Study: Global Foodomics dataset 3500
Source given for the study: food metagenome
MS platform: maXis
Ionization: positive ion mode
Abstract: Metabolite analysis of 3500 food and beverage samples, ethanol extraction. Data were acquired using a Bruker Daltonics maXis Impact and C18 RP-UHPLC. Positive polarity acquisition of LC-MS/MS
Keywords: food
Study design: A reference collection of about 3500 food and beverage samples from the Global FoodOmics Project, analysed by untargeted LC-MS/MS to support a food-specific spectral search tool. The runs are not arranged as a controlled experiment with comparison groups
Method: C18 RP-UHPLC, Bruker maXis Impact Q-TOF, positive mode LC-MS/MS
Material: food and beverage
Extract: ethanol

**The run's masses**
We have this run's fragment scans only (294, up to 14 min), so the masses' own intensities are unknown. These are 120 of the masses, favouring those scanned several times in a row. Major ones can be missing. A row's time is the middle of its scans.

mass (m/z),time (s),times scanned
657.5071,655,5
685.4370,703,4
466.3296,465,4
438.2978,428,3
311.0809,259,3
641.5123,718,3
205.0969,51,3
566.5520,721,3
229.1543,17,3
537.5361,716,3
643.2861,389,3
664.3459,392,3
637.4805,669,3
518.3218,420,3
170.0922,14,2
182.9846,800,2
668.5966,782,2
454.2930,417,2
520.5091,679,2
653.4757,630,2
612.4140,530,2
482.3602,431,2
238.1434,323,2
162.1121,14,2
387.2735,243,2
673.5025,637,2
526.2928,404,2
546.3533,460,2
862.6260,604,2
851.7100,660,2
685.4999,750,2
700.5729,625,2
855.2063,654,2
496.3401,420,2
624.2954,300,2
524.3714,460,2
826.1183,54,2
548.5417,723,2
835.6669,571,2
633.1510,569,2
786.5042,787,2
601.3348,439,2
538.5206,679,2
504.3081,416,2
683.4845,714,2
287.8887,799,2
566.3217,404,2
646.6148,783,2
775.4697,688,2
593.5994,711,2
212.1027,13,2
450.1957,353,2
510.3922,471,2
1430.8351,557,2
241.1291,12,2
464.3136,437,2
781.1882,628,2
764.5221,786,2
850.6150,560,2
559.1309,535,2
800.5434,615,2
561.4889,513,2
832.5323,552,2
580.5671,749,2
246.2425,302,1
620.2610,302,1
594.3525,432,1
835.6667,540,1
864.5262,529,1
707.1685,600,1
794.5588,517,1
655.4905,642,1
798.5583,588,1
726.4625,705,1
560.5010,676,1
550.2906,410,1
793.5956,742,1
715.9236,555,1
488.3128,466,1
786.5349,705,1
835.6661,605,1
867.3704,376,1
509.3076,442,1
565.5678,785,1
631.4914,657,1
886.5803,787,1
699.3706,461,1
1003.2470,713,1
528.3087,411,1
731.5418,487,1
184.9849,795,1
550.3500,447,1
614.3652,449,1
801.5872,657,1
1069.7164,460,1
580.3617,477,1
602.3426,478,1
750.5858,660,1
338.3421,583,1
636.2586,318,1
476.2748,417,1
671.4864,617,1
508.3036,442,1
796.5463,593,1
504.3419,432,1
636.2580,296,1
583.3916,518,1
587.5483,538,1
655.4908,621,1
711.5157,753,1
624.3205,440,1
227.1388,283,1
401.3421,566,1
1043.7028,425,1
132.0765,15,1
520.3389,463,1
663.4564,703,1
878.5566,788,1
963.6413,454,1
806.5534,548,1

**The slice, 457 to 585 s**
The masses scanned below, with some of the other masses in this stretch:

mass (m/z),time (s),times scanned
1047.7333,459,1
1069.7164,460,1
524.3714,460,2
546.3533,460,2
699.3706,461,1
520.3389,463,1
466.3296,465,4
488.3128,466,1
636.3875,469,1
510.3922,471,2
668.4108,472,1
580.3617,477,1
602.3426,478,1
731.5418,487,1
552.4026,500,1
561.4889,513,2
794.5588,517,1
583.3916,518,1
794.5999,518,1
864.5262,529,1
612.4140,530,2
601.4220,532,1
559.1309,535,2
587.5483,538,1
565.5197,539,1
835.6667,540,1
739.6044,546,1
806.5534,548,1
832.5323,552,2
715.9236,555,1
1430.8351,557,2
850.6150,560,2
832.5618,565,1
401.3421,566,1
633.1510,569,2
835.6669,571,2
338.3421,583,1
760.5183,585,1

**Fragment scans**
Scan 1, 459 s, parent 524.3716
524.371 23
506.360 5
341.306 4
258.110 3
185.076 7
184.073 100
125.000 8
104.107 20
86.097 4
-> [M+H]+ of LPC 18:0, C26H54NO7P (rule-based lipid annotation).

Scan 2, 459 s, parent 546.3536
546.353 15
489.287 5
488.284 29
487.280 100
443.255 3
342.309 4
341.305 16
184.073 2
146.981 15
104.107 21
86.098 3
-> Elutes with scan 1, and together they fit one molecule, C26H54NO7P, as [M+H]+ there and [M+Na]+ here. C26H54NO7P, seen as [M+Na]+: LPC 18:0. Class: lysophosphatidylcholine.

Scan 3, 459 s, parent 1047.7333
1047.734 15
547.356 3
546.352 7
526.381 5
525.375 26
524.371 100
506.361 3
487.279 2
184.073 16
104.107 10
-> Comes out with scan 1, and together they fit one molecule, C26H54NO7P, as [M+H]+ there and [2M+H]+ here. So this ion is probably C52H109N2O14P2+.

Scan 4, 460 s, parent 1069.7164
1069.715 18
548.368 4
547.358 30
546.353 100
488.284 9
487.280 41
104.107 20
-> Comes out with scan 1, and the two masses fit one molecule, C26H54NO7P, as [M+H]+ there and [2M+Na]+ here. The ion is then C52H108N2NaO14P2+.

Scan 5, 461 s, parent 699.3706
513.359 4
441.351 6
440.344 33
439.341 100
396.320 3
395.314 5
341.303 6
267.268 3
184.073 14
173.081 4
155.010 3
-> A weak lead: PI 23:1;O, C32H59O14P, [M+H]+. (p = 0.79)

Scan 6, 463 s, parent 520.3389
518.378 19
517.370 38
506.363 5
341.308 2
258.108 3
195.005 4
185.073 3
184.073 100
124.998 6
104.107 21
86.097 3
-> Fragments: 195.005 C5H8O6P+, 184.073 C5H15NO4P+, 104.107 C5H14NO+. lysophosphatidylcholine; LPC 18:2; C26H50NO7P; [M+H]+.

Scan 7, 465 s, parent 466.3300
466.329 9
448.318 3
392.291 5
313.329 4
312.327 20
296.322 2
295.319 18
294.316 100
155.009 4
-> Likely formula C23H48NO6P ([M+H]+, ion C23H49NO6P+). (p = 0.98). Likely class: Glycerophospholipids.
Possible structures for C23H48NO6P [M+H]+ (probability):
- CCCCCCCCC=CCCCCCCCCNCCOP(=O)(O)OCC(O)CO (in silico) (0.09)
- none of these (0.91)

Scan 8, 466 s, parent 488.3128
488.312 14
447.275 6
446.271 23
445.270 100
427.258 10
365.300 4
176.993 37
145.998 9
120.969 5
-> Comes out with scan 7, and together they fit one molecule, C23H48NO6P, as [M+H]+ there and [M+Na]+ here. Peaks explained: 445.270 C21H43NaO6P+, 427.258 C21H41NaO5P+, 176.993 C3H7NaO5P+. Probably LPE O-18:1, C23H48NO6P, as [M+Na]+. (p = 0.72)

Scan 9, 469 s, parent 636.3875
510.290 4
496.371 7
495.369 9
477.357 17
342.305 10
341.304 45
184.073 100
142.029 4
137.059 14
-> Best ion formula, uncertain: C31H59NO10P+. (p = 0.72)

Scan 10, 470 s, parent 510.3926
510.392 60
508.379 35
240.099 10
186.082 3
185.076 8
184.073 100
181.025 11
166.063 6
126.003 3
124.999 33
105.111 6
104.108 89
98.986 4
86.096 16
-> Likely formula C26H56NO6P ([M+H]+, ion C26H57NO6P+). (p = 0.98) Likely class: Glycerophospholipids.

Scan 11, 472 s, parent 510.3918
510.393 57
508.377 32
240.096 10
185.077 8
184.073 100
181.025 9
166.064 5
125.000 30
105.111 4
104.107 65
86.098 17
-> Likely formula C26H56NO6P ([M+H]+, ion C26H57NO6P+). (p = 0.98) Likely class: Glycerophospholipids.

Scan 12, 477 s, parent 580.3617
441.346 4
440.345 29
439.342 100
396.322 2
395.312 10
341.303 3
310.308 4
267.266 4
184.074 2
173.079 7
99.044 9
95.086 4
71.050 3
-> Precursor loses C2H8NO4P to 439.342. Ion formula C28H55NO9P+; adduct and structure open. (p = 0.96) Likely class: Glycerophospholipids. A better scan would help confirm this.

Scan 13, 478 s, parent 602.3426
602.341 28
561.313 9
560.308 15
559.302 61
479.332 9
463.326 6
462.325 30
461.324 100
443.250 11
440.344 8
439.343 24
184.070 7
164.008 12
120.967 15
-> Precursor loses C2H8NO4P to 461.324. Best ion formula, uncertain: C28H54NNaO9P+. (p = 0.85) Likely class: Glycerophospholipids.

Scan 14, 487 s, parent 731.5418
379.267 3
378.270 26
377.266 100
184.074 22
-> Ion formula C42H76NaO8+; adduct and structure open. (p = 0.94)

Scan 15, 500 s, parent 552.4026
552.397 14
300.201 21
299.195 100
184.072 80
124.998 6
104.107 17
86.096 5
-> Fragments are those of a lysophosphatidylcholine. Mass fits LPC 20:0, C28H58NO7P, as [M+H]+.

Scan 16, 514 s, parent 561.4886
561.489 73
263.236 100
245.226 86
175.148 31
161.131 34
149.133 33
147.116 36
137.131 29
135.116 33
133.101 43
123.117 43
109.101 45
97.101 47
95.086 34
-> Ion formula C36H65O4+; adduct and structure open. (p = 1.00) Likely class: Fatty Acyls.

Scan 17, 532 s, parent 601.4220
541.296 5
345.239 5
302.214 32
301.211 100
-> Best ion formula, uncertain: C40H57O4+. A better scan would help confirm this. Much of the strong signal is not assigned to this ion.

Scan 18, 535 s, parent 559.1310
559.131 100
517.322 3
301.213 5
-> Likely siloxane background ion. A better scan would help confirm this. (p = 0.93)

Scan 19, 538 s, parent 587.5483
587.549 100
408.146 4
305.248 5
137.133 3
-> Best ion formula, uncertain: C36H72N2NaO2+. This ion alone may not settle the call. (p = 0.80)

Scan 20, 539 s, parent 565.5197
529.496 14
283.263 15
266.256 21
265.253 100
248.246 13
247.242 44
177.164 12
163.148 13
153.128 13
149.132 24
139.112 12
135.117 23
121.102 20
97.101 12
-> Ion formula C36H69O4+; adduct and structure open. (p = 1.00) Likely class: Fatty Acyls.

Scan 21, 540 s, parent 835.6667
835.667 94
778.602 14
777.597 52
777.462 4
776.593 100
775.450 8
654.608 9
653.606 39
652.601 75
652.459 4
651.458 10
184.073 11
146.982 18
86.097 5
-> [M+Na]+ of SM 42:2;O2, C47H93N2O6P. (p = 0.99)

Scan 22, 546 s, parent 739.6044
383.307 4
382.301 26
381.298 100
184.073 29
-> Ion formula C42H84NaO8+; adduct and structure open. (p = 0.96)

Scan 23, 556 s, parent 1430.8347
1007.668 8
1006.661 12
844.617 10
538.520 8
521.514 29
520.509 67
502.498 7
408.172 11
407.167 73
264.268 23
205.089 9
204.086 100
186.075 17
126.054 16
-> Fragments: 407.167 C16H27N2O10+, 264.268 C18H34N+, 204.086 C8H14NO5+, 186.075 C8H12NO4+. Likely formula C68H123N3O28 ([M+H]+, ion C68H124N3O28+). (p = 0.98). Likely class: Sphingolipids.
Possible structures for C68H123N3O28 [M+H]+ (probability):
- Forssman d18:1/16:0, CCCCCCCCCCCCCC=CC(O)C(COC1OC(CO)C(OC2OC(CO)C(OC3OC(CO)C(O)C(OC4OC(CO)C(O)C(OC5OC(CO)C(O)C(O)C5NC(C)=O)C4NC(C)=O)C3O)C(O)C2O)C(O)C1O)NC(=O)CCCCCCCCCCCCCCC (0.19)
- i-Forssman d18:1/16:0, CCCCCCCCCCCCCC=CC(O)C(COC1OC(CO)C(OC2OC(CO)C(O)C(OC3OC(CO)C(O)C(OC4OC(CO)C(O)C(OC5OC(CO)C(O)C(O)C5NC(C)=O)C4NC(C)=O)C3O)C2O)C(O)C1O)NC(=O)CCCCCCCCCCCCCCC (0.17)
- CCCCCCCCCCCCCC=CC(O)C(COC1OC(CO)C(OC2OC(CO)C(OC3OC(CO)C(O)C(OC4OC(COC5OC(CO)C(O)C(O)C5NC(C)=O)C(O)C(O)C4NC(C)=O)C3O)C(O)C2O)C(O)C1O)NC(=O)CCCCCCCCCCCCCCC (0.04)
- none of these (0.60)

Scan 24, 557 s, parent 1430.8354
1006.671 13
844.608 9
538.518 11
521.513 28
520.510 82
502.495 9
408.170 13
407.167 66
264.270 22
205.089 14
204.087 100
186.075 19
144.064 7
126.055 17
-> Assigned ions: 407.167 C16H27N2O10+, 204.087 C8H14NO5+. Likely formula C68H123N3O28 ([M+H]+, ion C68H124N3O28+). (p = 0.98). Likely class: Sphingolipids.
Possible structures for C68H123N3O28 [M+H]+ (probability):
- Forssman d18:1/16:0, CCCCCCCCCCCCCC=CC(O)C(COC1OC(CO)C(OC2OC(CO)C(OC3OC(CO)C(O)C(OC4OC(CO)C(O)C(OC5OC(CO)C(O)C(O)C5NC(C)=O)C4NC(C)=O)C3O)C(O)C2O)C(O)C1O)NC(=O)CCCCCCCCCCCCCCC (0.19)
- i-Forssman d18:1/16:0, CCCCCCCCCCCCCC=CC(O)C(COC1OC(CO)C(OC2OC(CO)C(O)C(OC3OC(CO)C(O)C(OC4OC(CO)C(O)C(OC5OC(CO)C(O)C(O)C5NC(C)=O)C4NC(C)=O)C3O)C2O)C(O)C1O)NC(=O)CCCCCCCCCCCCCCC (0.17)
- CCCCCCCCCCCCCC=CC(O)C(COC1OC(CO)C(OC2OC(CO)C(OC3OC(CO)C(O)C(OC4OC(COC5OC(CO)C(O)C(O)C5NC(C)=O)C(O)C(O)C4NC(C)=O)C3O)C(O)C2O)C(O)C1O)NC(=O)CCCCCCCCCCCCCCC (0.04)
- none of these (0.60)

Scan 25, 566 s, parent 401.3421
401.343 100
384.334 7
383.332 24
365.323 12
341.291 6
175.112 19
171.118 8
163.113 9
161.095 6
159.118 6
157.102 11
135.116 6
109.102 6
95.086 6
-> Likely formula C27H44O2 ([M+H]+, ion C27H45O2+). (p = 0.91) Likely class: Steroids and steroid derivatives.

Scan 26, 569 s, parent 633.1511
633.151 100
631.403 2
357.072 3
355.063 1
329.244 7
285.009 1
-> Likely siloxane background ion. A better scan would help confirm this. (p = 0.93)

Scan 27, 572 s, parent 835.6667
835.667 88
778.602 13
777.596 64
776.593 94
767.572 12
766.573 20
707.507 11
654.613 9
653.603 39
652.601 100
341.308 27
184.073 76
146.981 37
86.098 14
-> [M+Na]+ of SM 42:2;O2, C47H93N2O6P. (p = 0.96)

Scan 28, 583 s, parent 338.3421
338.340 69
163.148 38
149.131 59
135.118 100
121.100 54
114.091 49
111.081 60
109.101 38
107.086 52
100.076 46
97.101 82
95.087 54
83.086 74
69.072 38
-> Small ions: 121.100 C9H13+, 111.081 C7H11O+, 107.086 C8H11+, 100.076 C5H10NO+, 97.101 C7H13+.

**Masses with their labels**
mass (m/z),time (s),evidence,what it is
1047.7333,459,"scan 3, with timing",probably [2M+H]+ of the molecule that gives 524.3714 (LPC 18:0)
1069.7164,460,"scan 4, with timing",probably [2M+Na]+ of the molecule that gives 524.3714 (LPC 18:0)
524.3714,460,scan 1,"LPC 18:0, C26H54NO7P [M+H]+"
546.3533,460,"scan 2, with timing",probably [M+Na]+ of the molecule that gives 524.3714 (LPC 18:0)
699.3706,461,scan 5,"tentatively PI 23:1;O, C32H59O14P [M+H]+"
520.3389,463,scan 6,"LPC 18:2, C26H50NO7P [M+H]+"
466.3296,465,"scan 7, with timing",probably [M+H]+ of the molecule that gives 488.3128 (likely LPE O-18:1)
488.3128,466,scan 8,"likely LPE O-18:1, C23H48NO6P [M+Na]+"
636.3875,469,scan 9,tentatively C31H59NO10P+
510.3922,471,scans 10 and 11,probably C26H56NO6P [M+H]+
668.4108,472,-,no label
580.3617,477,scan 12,probably C28H55NO9P+
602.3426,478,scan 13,tentatively C28H54NNaO9P+
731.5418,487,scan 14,C42H76NaO8+
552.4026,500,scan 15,"LPC 20:0, C28H58NO7P [M+H]+"
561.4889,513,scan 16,C36H65O4+
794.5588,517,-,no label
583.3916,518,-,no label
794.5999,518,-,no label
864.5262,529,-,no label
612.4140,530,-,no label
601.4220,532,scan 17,tentatively C40H57O4+ (the spectrum may be mixed)
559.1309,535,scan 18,probably a siloxane background ion
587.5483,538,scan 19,tentatively C36H72N2NaO2+
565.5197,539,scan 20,C36H69O4+
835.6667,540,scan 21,"SM 42:2;O2, C47H93N2O6P [M+Na]+"
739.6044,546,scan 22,C42H84NaO8+
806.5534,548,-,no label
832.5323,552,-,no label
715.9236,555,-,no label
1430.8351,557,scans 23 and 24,probably C68H123N3O28 [M+H]+
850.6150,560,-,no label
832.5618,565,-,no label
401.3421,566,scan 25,probably C27H44O2 [M+H]+
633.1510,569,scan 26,probably a siloxane background ion
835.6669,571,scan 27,"SM 42:2;O2, C47H93N2O6P [M+Na]+"
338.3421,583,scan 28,no label
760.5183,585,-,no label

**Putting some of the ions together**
- At 460 s, 4 masses probably come from one molecule, LPC 18:0 (C26H54NO7P): 524.3714 [M+H]+, 546.3533 [M+Na]+, 1047.7333 [2M+H]+ and 1069.7164 [2M+Na]+.
- At 466 s, 2 masses probably come from one molecule, likely LPE O-18:1 (C23H48NO6P): 488.3128 [M+Na]+ and 466.3296 [M+H]+.